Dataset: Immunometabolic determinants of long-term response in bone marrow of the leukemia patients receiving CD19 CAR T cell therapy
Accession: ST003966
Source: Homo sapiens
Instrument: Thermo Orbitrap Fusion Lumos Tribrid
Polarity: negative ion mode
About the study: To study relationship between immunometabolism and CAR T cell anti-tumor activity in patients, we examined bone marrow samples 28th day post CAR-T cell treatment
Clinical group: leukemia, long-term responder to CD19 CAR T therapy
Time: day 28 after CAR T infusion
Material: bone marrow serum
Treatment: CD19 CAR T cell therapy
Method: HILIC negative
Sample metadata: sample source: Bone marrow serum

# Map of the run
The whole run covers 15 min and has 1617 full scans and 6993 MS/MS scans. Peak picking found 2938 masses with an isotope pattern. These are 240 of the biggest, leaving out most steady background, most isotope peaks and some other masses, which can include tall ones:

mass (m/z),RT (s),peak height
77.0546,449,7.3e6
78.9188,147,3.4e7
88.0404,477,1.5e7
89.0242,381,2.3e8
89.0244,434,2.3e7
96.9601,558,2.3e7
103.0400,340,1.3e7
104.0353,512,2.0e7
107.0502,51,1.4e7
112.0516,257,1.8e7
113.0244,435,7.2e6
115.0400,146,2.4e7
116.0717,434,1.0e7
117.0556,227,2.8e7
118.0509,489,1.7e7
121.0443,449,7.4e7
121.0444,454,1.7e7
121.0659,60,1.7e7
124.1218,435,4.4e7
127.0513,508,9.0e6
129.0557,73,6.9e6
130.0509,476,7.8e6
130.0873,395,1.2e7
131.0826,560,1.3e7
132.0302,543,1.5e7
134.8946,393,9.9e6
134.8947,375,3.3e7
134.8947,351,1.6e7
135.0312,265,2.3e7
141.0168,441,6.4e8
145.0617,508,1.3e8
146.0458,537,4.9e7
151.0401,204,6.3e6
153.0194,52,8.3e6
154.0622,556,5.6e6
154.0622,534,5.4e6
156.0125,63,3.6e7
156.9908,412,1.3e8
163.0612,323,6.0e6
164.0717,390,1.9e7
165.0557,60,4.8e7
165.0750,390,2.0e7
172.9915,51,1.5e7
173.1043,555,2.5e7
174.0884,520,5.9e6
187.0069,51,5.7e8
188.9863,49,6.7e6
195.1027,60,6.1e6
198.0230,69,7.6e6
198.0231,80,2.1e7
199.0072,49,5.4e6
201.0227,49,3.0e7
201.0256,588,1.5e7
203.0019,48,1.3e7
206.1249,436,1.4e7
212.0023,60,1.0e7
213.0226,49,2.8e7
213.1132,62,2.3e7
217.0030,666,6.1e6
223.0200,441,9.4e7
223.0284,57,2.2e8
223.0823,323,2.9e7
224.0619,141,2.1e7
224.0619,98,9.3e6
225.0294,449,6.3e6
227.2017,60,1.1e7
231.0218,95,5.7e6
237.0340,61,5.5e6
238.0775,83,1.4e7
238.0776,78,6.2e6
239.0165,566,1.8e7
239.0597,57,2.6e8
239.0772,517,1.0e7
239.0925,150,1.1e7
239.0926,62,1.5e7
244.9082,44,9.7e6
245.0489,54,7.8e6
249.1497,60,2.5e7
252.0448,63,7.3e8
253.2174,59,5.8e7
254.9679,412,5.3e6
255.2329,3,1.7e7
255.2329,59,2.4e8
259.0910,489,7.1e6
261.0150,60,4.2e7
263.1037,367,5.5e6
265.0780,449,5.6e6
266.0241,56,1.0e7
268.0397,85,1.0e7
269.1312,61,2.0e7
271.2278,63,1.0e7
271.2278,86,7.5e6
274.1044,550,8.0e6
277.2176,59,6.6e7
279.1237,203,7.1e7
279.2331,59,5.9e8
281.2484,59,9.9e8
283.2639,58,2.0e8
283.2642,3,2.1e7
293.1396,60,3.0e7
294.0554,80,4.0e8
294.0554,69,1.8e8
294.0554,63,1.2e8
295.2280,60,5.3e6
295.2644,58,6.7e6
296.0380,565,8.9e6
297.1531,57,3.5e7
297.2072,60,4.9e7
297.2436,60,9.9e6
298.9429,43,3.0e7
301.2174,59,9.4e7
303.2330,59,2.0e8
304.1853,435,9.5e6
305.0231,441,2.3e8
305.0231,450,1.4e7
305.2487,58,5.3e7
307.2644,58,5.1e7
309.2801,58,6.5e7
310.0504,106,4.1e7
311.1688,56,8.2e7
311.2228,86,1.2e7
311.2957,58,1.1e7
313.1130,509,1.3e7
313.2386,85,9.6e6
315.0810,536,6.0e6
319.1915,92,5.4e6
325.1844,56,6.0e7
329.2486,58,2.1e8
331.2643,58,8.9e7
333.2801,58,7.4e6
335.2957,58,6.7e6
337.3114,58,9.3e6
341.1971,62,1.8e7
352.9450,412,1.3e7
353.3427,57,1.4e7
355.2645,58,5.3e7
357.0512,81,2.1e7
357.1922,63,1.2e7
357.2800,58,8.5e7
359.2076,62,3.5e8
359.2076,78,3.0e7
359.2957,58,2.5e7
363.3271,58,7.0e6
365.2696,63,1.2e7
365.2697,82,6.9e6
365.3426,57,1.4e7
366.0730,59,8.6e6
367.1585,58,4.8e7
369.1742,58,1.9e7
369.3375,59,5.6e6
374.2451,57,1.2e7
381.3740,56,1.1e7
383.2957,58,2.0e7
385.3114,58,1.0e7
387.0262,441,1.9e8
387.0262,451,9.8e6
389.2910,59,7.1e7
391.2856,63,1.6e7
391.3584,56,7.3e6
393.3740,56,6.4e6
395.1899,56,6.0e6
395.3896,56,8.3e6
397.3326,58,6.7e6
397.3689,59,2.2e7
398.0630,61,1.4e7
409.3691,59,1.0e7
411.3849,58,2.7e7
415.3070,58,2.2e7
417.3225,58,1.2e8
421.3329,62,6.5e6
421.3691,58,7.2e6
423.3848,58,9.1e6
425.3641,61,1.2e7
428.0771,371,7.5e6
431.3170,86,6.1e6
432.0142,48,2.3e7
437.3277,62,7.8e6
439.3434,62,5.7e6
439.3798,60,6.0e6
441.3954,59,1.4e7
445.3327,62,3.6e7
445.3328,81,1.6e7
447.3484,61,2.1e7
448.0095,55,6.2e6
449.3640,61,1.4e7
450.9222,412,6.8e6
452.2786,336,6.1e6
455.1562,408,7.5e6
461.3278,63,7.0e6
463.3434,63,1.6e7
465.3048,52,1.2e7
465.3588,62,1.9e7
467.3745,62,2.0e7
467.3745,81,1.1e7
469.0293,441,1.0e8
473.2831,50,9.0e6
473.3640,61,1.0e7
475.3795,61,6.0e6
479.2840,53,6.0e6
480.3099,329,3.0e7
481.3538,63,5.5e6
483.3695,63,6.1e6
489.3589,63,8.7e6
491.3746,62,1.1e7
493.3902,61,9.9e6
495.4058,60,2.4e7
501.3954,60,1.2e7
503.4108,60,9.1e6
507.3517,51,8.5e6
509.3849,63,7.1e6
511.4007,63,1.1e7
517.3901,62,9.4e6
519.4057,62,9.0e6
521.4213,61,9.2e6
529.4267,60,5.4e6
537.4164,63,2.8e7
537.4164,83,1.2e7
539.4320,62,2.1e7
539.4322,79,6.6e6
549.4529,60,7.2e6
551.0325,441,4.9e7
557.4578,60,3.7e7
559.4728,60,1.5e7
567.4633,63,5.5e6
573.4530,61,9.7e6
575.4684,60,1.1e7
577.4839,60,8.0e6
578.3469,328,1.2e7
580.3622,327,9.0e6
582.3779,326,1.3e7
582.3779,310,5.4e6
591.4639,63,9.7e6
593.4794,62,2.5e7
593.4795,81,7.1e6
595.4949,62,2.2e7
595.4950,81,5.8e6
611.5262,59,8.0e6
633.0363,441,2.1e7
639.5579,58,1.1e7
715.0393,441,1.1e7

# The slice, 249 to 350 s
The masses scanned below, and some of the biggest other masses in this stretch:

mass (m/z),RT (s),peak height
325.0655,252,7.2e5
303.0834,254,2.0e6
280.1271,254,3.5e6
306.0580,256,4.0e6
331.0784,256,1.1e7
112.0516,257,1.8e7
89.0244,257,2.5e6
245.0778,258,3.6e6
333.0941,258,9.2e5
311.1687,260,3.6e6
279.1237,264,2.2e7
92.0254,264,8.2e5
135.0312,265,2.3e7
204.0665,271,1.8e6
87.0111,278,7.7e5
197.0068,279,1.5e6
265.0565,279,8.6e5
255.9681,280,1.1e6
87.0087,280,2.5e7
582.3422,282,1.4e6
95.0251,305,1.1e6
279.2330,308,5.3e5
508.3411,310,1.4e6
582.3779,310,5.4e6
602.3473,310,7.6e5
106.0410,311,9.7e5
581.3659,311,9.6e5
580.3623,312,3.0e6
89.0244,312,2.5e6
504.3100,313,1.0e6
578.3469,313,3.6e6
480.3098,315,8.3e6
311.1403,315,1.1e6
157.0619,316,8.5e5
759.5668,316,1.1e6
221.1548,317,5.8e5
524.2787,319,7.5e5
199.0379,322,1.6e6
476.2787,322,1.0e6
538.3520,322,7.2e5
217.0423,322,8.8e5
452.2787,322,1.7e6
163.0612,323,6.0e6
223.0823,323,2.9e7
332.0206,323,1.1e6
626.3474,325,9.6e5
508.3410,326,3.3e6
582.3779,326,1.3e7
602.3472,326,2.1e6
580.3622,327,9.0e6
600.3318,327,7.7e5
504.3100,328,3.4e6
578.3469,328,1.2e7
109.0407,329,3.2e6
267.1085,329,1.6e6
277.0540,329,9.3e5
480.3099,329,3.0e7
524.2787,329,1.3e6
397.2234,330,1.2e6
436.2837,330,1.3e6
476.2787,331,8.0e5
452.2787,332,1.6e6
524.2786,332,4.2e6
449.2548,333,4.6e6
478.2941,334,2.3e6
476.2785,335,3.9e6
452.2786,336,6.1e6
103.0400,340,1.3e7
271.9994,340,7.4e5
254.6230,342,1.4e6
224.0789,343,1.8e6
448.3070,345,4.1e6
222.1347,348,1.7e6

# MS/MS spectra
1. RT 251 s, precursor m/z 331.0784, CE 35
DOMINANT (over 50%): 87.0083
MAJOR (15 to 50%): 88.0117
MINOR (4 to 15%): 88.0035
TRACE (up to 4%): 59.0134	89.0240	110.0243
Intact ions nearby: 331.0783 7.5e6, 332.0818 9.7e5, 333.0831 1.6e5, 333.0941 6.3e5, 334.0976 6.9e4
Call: Level 4: C12H16N2O9 | [M-H]-.
Assigned peaks: 87.0083 C3H3O3- | 88.0035 C2H2NO3-

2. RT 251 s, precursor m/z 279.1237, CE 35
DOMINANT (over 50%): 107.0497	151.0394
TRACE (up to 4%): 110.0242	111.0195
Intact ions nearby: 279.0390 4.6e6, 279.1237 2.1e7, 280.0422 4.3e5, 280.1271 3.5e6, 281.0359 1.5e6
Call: Likely formula C15H20O5 ([M-H]-, ion C15H19O5-). (p = 0.99). Class: Benzene and substituted derivatives.
Possible structures for C15H20O5 [M-H]- (probability): 3-(4-carboxy-4-methylpentoxy)-4-methylbenzoic acid, Cc1ccc(C(=O)O)cc1OCCCC(C)(C)C(=O)O (12%) | other (88%)
Assigned peaks: 107.0497 C7H7O- | 151.0394 C8H7O3-

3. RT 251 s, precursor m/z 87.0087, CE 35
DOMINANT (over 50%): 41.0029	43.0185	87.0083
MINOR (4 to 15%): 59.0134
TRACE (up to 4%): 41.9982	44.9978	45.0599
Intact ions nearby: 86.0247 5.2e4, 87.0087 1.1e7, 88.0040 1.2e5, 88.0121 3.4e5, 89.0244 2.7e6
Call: The ion is C3H3O3-. (p = 1.00).
Assigned peaks: 41.0029 C2HO- (loss of CH2O2) | 43.0185 C2H3O- (loss of CO2) | 59.0134 C2H3O2- (loss of CO) | 87.0083 C3H3O3- (precursor)

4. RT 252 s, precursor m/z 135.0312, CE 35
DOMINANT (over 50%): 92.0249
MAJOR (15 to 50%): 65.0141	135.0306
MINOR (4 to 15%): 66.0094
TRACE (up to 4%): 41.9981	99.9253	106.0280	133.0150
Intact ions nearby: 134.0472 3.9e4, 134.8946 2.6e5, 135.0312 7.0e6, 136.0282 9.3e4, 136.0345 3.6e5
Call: The ion is C5H3N4O-. (p = 1.00). Class: Imidazopyrimidines.
Assigned peaks: 65.0141 C3HN2- (loss of C2H2N2O) | 92.0249 C4H2N3- (loss of HNCO) | 135.0306 C5H3N4O- (precursor)

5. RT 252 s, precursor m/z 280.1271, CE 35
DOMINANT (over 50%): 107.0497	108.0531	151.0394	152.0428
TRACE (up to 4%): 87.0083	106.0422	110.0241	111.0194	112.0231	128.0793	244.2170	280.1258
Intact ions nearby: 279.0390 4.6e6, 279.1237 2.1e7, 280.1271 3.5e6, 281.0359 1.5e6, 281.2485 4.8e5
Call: Likely formula C15H20O5 ([M-H]-, ion C15H19O5-). The selected precursor is its M+1 isotope peak. (p = 0.92)

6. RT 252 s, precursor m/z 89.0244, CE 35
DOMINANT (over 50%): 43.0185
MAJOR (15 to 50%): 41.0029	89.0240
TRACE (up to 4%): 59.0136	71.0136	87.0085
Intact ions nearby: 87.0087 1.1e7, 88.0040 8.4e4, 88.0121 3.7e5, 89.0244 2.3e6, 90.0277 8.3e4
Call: The ion is C3H5O3-. (p = 1.00).
Assigned peaks: 41.0029 C2HO- (loss of CH4O2) | 43.0185 C2H3O- (loss of CH2O2) | 89.0240 C3H5O3- (precursor)

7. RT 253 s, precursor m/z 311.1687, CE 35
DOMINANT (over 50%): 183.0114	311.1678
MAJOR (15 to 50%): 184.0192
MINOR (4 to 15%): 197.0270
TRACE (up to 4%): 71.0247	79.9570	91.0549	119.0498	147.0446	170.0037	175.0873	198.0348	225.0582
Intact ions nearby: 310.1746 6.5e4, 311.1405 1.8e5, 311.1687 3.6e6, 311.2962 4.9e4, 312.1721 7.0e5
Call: Likely formula C17H28O3S ([M-H]-, ion C17H27O3S-). (p = 0.99). Class: Benzene and substituted derivatives.
Possible structures for C17H28O3S [M-H]- (probability): 4-undecan-3-ylbenzenesulfonic acid, CCCCCCCCC(CC)c1ccc(S(=O)(=O)O)cc1 (13%) | 4-undecan-6-ylbenzenesulfonic acid, CCCCCC(CCCCC)c1ccc(S(=O)(=O)O)cc1 (11%) | C11-LAS, CCCCCCC(CCCC)c1ccc(S(=O)(=O)O)cc1 (7%) | 4-undecan-2-ylbenzenesulfonic acid, CCCCCCCCCC(C)c1ccc(S(=O)(=O)O)cc1 (7%) | other (62%)
Assigned peaks: 183.0114 C8H7O3S- | 184.0192 C8H8O3S-• | 197.0270 C9H9O3S- | 311.1678 C17H27O3S- (precursor)

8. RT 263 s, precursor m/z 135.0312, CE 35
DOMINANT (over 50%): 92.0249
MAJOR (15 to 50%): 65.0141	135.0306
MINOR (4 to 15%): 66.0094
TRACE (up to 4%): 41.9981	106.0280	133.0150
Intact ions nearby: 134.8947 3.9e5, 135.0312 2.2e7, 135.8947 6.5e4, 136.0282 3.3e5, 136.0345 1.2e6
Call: The ion is C5H3N4O-. (p = 1.00).
Assigned peaks: 65.0141 C3HN2- (loss of C2H2N2O) | 92.0249 C4H2N3- (loss of HNCO) | 135.0306 C5H3N4O- (precursor)

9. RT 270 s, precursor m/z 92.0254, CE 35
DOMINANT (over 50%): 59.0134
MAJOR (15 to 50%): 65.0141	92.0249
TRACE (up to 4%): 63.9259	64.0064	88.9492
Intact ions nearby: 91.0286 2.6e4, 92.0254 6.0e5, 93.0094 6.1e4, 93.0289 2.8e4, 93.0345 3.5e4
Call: This mass peaks at the same time as that of scan 4, whose fragments include this mass, so it may be a piece formed before the scan. Going by this scan only: Likely formula C4H3N3 ([M-H]-, ion C4H2N3-). Much of the strong signal is not assigned to this ion.

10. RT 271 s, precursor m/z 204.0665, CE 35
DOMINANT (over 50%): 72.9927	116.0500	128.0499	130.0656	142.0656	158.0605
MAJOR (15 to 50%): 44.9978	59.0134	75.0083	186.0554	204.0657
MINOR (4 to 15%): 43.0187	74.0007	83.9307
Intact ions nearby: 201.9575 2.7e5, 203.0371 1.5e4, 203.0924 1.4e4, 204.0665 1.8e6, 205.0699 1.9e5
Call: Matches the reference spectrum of Indolelactic acid. Formula C11H11NO3, ion [M-H]-, structure O=C(O)C(O)Cc1c[nH]c2ccccc12. Isomers are not excluded.
Assigned peaks: 44.9978 CHO2- | 72.9927 C2HO3- | 75.0083 C2H3O3- | 116.0500 C8H6N- (loss of C3H4O3) | 128.0499 C9H6N- (loss of C2H4O3) | 130.0656 C9H8N- (loss of C2H2O3) | 142.0656 C10H8N- (loss of CH2O3) | 158.0605 C10H8NO- (loss of CH2O2) | 186.0554 C11H8NO2- (loss of H2O) | 204.0657 C11H10NO3- (precursor)

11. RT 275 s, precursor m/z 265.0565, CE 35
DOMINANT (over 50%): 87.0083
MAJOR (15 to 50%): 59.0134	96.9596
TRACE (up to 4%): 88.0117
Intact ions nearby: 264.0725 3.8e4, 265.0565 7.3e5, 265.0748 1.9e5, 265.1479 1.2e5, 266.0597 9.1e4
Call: Tentative composition C9H13O9-. (p = 0.79).
Possible structures for C9H14O9 [M-H]- (probability): CC(=O)C(=O)OC1(O)OC(CO)C(O)C(O)C1O (27%) | other (73%)
Assigned peaks: 59.0134 C2H3O2- | 87.0083 C3H3O3-

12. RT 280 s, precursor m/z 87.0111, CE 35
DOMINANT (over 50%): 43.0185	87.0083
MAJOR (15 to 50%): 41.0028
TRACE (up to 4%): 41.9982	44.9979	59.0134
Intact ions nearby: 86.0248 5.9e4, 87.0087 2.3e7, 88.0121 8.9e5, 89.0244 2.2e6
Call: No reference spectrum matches. No formula scored well.

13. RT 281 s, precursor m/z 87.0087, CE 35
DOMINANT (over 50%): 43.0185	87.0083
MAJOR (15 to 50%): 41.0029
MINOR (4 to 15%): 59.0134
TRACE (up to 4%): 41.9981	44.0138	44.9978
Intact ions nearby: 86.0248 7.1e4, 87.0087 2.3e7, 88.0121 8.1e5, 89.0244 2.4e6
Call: The ion is C3H3O3-. May be an in-source fragment. (p = 1.00).
Assigned peaks: 41.0029 C2HO- (loss of CH2O2) | 43.0185 C2H3O- (loss of CO2) | 59.0134 C2H3O2- (loss of CO) | 87.0083 C3H3O3- (precursor)

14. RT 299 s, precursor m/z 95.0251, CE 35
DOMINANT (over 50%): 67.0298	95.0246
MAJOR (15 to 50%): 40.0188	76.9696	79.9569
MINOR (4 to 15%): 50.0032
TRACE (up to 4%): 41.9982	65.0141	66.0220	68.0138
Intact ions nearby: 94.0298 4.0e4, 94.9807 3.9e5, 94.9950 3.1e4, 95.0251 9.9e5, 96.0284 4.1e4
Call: Likely formula C4H4N2O ([M-H]-, ion C4H3N2O-). (p = 0.99).
Possible structures for C4H4N2O [M-H]- (probability): 1H-imidazole-5-carbaldehyde, O=Cc1cnc[nH]1 (24%) | 2-Hydroxypyrazine, O=c1cncc[nH]1 (3%) | other (73%)
Assigned peaks: 40.0188 C2H2N- (loss of C2HNO) | 50.0032 C3N- (loss of CH3NO) | 67.0298 C3H3N2- (loss of CO) | 95.0246 C4H3N2O- (precursor)

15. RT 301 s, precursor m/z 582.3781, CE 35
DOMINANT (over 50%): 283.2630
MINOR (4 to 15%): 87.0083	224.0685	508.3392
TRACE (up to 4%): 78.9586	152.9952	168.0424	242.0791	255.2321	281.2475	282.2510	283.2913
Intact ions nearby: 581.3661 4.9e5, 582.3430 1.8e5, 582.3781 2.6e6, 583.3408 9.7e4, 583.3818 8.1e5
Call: [M+CH3COO]- of LPC 18:0, C26H54NO7P; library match, given at the level the spectrum supports.
Assigned peaks: 78.9586 O3P- | 152.9952 C3H6O5P- | 168.0424 C4H11NO4P- | 224.0685 C7H15NO5P- | 242.0791 C7H17NO6P- | 283.2630 C18H35O2-

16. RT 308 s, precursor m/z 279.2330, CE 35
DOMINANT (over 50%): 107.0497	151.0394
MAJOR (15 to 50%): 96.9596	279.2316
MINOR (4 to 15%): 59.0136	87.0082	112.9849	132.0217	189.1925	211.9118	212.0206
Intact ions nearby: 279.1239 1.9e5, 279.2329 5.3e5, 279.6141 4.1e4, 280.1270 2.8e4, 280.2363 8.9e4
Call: A weak lead: FA 18:2, C18H32O2, [M-H]-.

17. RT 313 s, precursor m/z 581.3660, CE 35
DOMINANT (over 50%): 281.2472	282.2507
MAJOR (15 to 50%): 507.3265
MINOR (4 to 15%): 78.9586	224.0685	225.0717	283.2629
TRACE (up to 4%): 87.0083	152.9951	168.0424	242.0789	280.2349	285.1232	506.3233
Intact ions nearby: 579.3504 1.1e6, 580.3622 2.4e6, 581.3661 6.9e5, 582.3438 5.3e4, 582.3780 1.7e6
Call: The ion is C28H55NO9P-. The selected precursor is its M+1 isotope peak.

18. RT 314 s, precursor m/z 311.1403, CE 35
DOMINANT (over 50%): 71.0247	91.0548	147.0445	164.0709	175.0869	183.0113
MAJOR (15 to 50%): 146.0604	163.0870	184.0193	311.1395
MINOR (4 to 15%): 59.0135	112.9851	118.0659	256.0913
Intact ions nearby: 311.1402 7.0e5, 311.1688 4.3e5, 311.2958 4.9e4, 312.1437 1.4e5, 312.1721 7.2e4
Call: The ion is C18H19N2O3-. (p = 1.00).
Assigned peaks: 59.0135 C2H3O2- | 71.0247 C2H3N2O- | 91.0548 C7H7- | 118.0659 C8H8N- | 146.0604 C9H8NO- | 147.0445 C9H7O2- | 163.0870 C9H11N2O- | 164.0709 C9H10NO2- | 175.0869 C10H11N2O- | 311.1395 C18H19N2O3- (precursor)

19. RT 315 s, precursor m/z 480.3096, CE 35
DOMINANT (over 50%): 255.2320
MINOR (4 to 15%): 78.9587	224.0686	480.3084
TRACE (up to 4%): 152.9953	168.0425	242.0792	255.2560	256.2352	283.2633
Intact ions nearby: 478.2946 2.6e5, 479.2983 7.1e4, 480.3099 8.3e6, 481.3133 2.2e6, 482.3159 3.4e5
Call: Likely formula C23H48NO7P ([M-H]-, ion C23H47NO7P-). (p = 0.99).
Assigned peaks: 78.9587 O3P- | 224.0686 C7H15NO5P- | 255.2320 C16H31O2- | 480.3084 C23H47NO7P- (precursor)

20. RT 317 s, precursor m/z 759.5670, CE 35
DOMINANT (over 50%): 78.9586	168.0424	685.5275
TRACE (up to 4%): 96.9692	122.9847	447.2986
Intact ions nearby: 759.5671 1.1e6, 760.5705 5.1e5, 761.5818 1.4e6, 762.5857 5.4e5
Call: Likely formula C39H77N2O6P ([M+CH3COO]-, ion C41H80N2O8P-). (p = 1.00).
Assigned peaks: 78.9586 O3P- | 168.0424 C4H11NO4P- | 685.5275 C38H74N2O6P- (loss of C3H6O2)

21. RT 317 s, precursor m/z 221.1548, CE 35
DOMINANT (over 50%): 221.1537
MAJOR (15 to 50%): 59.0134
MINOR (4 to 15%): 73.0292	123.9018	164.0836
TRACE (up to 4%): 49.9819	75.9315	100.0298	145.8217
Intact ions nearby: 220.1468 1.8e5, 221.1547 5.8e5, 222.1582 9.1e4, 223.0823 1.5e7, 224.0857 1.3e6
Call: Likely formula C14H22O2 ([M-H]-, ion C14H21O2-). (p = 0.96). Class: Benzene and substituted derivatives.
Possible structures for C14H22O2 [M-H]- (probability): 2,5-Di-tert-butylhydroquinone, CC(C)(C)c1cc(O)c(C(C)(C)C)cc1O (41%) | 2,6-Di-tert-butylhydroquinone, CC(C)(C)c1cc(O)cc(C(C)(C)C)c1O (28%) | 3,5-ditert-butylbenzene-1,2-diol, CC(C)(C)c1cc(O)c(O)c(C(C)(C)C)c1 (3%) | other (28%)
Assigned peaks: 59.0134 C2H3O2- | 73.0292 C3H5O2- | 164.0836 C10H12O2-• | 221.1537 C14H21O2- (precursor)

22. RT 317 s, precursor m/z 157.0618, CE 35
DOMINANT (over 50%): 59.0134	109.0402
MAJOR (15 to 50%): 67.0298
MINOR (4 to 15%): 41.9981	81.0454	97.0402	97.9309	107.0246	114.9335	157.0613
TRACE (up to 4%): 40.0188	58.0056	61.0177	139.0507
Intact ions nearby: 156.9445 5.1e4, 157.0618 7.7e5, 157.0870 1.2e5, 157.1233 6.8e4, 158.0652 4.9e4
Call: Likely formula C6H10N2O3 ([M-H]-, ion C6H9N2O3-). (p = 0.99). Class: Azoles.
Possible structures for C6H10N2O3 [M-H]- (probability): 1-(1H-imidazol-4-yl)propane-1,2,3-triol, OCC(O)C(O)c1c[nH]cn1 (48%) | 1-(1H-pyrazol-4-yl)propane-1,2,3-triol, OCC(O)C(O)c1cn[nH]c1 (4%) | other (48%)
Assigned peaks: 41.9981 CNO- | 59.0134 C2H3O2- (loss of C4H6N2O) | 67.0298 C3H3N2- (loss of C3H6O3) | 81.0454 C4H5N2- (loss of C2H4O3) | 97.0402 C4H5N2O- (loss of C2H4O2) | 107.0246 C5H3N2O- | 109.0402 C5H5N2O- (loss of CH4O2) | 157.0613 C6H9N2O3- (precursor)

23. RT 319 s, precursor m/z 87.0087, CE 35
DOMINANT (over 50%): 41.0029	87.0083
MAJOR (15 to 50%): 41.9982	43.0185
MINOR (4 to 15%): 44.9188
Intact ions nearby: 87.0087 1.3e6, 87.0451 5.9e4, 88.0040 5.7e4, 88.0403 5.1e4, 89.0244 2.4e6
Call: The ion is C3H3O3-. (p = 1.00).
Assigned peaks: 41.0029 C2HO- (loss of CH2O2) | 43.0185 C2H3O- (loss of CO2) | 87.0083 C3H3O3- (precursor)

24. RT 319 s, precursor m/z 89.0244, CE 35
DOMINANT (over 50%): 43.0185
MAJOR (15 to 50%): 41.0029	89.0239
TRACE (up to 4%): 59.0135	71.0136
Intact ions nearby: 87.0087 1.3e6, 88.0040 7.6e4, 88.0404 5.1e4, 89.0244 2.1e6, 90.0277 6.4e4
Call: The ion is C3H5O3-. May be an in-source fragment. (p = 1.00).
Assigned peaks: 41.0029 C2HO- (loss of CH4O2) | 43.0185 C2H3O- (loss of CH2O2) | 89.0239 C3H5O3- (precursor)

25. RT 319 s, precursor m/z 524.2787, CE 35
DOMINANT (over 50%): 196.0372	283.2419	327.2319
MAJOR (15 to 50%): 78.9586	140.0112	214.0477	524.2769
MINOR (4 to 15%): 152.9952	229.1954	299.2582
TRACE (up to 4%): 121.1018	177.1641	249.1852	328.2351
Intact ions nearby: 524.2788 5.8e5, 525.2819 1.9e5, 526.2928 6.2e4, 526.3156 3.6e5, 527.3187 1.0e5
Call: LPE 22:6, C27H44NO7P, [M-H]-; lysophosphatidylethanolamine by its class-specific fragments. The chain is known only by its carbons and double bonds.
Assigned peaks: 78.9586 O3P- | 140.0112 C2H7NO4P- | 152.9952 C3H6O5P- | 196.0372 C5H11NO5P- | 214.0477 C5H13NO6P- | 229.1954 C17H25- | 283.2419 C21H31- | 299.2582 C18H35O3- | 327.2319 C22H31O2- | 524.2769 C27H43NO7P- (precursor)

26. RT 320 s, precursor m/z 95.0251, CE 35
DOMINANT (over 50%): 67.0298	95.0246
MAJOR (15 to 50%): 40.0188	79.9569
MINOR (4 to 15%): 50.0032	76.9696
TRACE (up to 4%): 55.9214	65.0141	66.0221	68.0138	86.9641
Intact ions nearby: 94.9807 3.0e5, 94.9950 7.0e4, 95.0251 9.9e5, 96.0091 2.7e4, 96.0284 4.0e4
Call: Likely formula C4H4N2O ([M-H]-, ion C4H3N2O-). (p = 0.99).
Possible structures for C4H4N2O [M-H]- (probability): 1H-imidazole-5-carbaldehyde, O=Cc1cnc[nH]1 (24%) | 2-Hydroxypyrazine, O=c1cncc[nH]1 (3%) | other (73%)
Assigned peaks: 40.0188 C2H2N- (loss of C2HNO) | 50.0032 C3N- (loss of CH3NO) | 67.0298 C3H3N2- (loss of CO) | 95.0246 C4H3N2O- (precursor)

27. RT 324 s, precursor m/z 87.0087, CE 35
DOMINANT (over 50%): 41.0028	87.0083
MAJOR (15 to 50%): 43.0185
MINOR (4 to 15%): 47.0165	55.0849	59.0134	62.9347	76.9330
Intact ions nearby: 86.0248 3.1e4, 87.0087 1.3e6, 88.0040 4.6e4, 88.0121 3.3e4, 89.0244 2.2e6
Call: The ion is C3H3O3-. (p = 1.00).
Assigned peaks: 41.0028 C2HO- (loss of CH2O2) | 43.0185 C2H3O- (loss of CO2) | 59.0134 C2H3O2- (loss of CO) | 87.0083 C3H3O3- (precursor)

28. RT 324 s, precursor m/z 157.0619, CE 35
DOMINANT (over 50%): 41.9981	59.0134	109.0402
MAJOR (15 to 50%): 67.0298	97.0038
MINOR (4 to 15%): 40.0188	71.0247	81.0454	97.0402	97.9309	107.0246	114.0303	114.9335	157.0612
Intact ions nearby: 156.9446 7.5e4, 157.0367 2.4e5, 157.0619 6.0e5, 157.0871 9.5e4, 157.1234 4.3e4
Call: Likely formula C6H10N2O3 ([M-H]-, ion C6H9N2O3-). (p = 0.98).
Possible structures for C6H10N2O3 [M-H]- (probability): 1-(1H-imidazol-4-yl)propane-1,2,3-triol, OCC(O)C(O)c1c[nH]cn1 (48%) | 1-(1H-pyrazol-4-yl)propane-1,2,3-triol, OCC(O)C(O)c1cn[nH]c1 (4%) | other (48%)
Assigned peaks: 40.0188 C2H2N- | 41.9981 CNO- | 59.0134 C2H3O2- (loss of C4H6N2O) | 67.0298 C3H3N2- (loss of C3H6O3) | 71.0247 C2H3N2O- (loss of C4H6O2) | 81.0454 C4H5N2- (loss of C2H4O3) | 97.0038 C3HN2O2- (loss of C3H8O) | 97.0402 C4H5N2O- (loss of C2H4O2) | 107.0246 C5H3N2O- | 109.0402 C5H5N2O- (loss of CH4O2) | 157.0612 C6H9N2O3- (precursor)

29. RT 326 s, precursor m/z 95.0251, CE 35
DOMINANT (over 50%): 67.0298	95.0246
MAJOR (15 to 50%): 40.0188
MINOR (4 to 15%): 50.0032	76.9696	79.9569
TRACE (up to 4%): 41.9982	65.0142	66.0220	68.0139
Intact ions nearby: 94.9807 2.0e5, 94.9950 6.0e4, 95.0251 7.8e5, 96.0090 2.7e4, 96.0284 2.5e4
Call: Likely formula C4H4N2O ([M-H]-, ion C4H3N2O-). (p = 0.99).
Possible structures for C4H4N2O [M-H]- (probability): 1H-imidazole-5-carbaldehyde, O=Cc1cnc[nH]1 (24%) | 2-Hydroxypyrazine, O=c1cncc[nH]1 (3%) | other (73%)
Assigned peaks: 40.0188 C2H2N- (loss of C2HNO) | 50.0032 C3N- (loss of CH3NO) | 67.0298 C3H3N2- (loss of CO) | 95.0246 C4H3N2O- (precursor)

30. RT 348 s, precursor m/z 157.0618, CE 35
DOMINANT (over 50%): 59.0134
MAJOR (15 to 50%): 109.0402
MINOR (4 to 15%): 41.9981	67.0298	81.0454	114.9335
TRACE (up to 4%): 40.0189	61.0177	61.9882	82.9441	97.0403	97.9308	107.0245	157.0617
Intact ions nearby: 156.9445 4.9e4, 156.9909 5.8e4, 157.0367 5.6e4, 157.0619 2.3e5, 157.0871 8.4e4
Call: Likely formula C6H10N2O3 ([M-H]-, ion C6H9N2O3-). (p = 0.99).
Possible structures for C6H10N2O3 [M-H]- (probability): 1-(1H-imidazol-4-yl)propane-1,2,3-triol, OCC(O)C(O)c1c[nH]cn1 (48%) | 1-(1H-pyrazol-4-yl)propane-1,2,3-triol, OCC(O)C(O)c1cn[nH]c1 (4%) | other (48%)
Assigned peaks: 41.9981 CNO- | 59.0134 C2H3O2- (loss of C4H6N2O) | 67.0298 C3H3N2- (loss of C3H6O3) | 81.0454 C4H5N2- (loss of C2H4O3) | 109.0402 C5H5N2O- (loss of CH4O2) | 157.0617 C6H9N2O3- (precursor)

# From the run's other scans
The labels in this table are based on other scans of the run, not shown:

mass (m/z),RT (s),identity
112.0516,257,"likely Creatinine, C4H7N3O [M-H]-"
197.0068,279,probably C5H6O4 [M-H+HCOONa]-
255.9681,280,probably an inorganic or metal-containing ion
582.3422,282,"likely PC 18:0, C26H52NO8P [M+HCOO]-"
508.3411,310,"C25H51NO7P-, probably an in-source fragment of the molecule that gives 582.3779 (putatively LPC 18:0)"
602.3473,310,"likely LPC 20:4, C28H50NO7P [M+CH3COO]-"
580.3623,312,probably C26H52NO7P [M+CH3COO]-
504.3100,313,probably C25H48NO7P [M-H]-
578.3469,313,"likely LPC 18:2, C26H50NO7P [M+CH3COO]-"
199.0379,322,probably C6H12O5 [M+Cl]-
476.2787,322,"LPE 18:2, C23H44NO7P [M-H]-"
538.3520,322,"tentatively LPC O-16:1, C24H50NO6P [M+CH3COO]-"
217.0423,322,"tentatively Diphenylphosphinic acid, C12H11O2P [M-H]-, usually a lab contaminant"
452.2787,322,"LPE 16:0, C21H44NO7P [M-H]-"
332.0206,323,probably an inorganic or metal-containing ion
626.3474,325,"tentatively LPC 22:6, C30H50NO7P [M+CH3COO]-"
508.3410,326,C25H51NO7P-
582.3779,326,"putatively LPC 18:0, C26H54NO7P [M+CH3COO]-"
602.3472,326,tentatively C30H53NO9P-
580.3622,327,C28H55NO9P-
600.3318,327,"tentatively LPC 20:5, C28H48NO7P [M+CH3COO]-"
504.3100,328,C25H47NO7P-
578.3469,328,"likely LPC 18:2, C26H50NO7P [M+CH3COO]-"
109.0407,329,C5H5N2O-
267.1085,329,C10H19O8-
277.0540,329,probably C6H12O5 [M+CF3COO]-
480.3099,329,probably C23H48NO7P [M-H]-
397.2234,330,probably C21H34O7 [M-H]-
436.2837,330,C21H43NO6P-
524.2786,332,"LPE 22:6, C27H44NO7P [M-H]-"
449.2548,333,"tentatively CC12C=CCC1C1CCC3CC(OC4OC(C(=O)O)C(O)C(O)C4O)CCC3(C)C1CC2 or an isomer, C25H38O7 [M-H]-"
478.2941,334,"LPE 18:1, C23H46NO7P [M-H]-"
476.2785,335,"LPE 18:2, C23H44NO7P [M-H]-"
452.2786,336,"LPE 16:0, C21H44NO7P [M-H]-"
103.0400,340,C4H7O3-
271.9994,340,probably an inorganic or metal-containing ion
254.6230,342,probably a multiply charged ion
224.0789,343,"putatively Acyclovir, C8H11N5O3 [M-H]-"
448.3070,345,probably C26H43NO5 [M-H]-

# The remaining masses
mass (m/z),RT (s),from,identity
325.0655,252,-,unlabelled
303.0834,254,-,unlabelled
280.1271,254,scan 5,perhaps an isotope peak of C15H19O5-
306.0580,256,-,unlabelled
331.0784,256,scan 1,probably C12H16N2O9 [M-H]-
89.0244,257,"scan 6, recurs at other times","C3H5O3- (perhaps background, or a peak's tail)"
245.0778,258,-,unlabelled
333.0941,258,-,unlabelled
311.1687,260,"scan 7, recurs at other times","probably C17H28O3S [M-H]- (perhaps background, or a peak's tail)"
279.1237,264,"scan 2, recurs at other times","probably C15H20O5 [M-H]- (perhaps background, or a peak's tail)"
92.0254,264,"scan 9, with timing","C4H2N3-, probably an in-source fragment of the molecule that gives 135.0312 (C5H3N4O-)"
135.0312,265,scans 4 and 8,C5H3N4O-
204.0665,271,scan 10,"putatively Indolelactic acid, C11H11NO3 [M-H]-"
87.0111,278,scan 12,unlabelled
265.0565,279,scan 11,tentatively C9H13O9-
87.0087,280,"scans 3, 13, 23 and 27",C3H3O3-
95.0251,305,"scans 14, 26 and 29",probably C4H4N2O [M-H]-
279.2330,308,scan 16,"tentatively FA 18:2, C18H32O2 [M-H]-"
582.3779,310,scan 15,"putatively LPC 18:0, C26H54NO7P [M+CH3COO]-"
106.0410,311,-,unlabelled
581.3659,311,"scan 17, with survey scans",probably an isotope peak of 580.3623
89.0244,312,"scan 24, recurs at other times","C3H5O3- (perhaps background, or a peak's tail)"
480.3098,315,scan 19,probably C23H48NO7P [M-H]-
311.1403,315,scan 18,C18H19N2O3-
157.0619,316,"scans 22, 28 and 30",probably C6H10N2O3 [M-H]-
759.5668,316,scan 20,probably C39H77N2O6P [M+CH3COO]-
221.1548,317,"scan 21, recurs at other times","probably C14H22O2 [M-H]- (perhaps background, or a peak's tail)"
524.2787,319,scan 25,"LPE 22:6, C27H44NO7P [M-H]-"
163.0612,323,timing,probably [M-H]- of the molecule that gives 199.0379 (C6H12O5)
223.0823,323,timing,probably [M+CH3COO]- of the molecule that gives 199.0379 (C6H12O5)
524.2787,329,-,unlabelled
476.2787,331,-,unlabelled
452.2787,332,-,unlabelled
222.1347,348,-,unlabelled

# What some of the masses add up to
- At 310 s, 2 masses probably come from one molecule, putatively LPC 18:0 (C26H54NO7P): 582.3779 [M+CH3COO]- and 508.3411 fragment.
- At 322 s, 3 masses probably come from one molecule, C6H12O5: 199.0379 [M+Cl]-, 163.0612 [M-H]- and 223.0823 [M+CH3COO]-.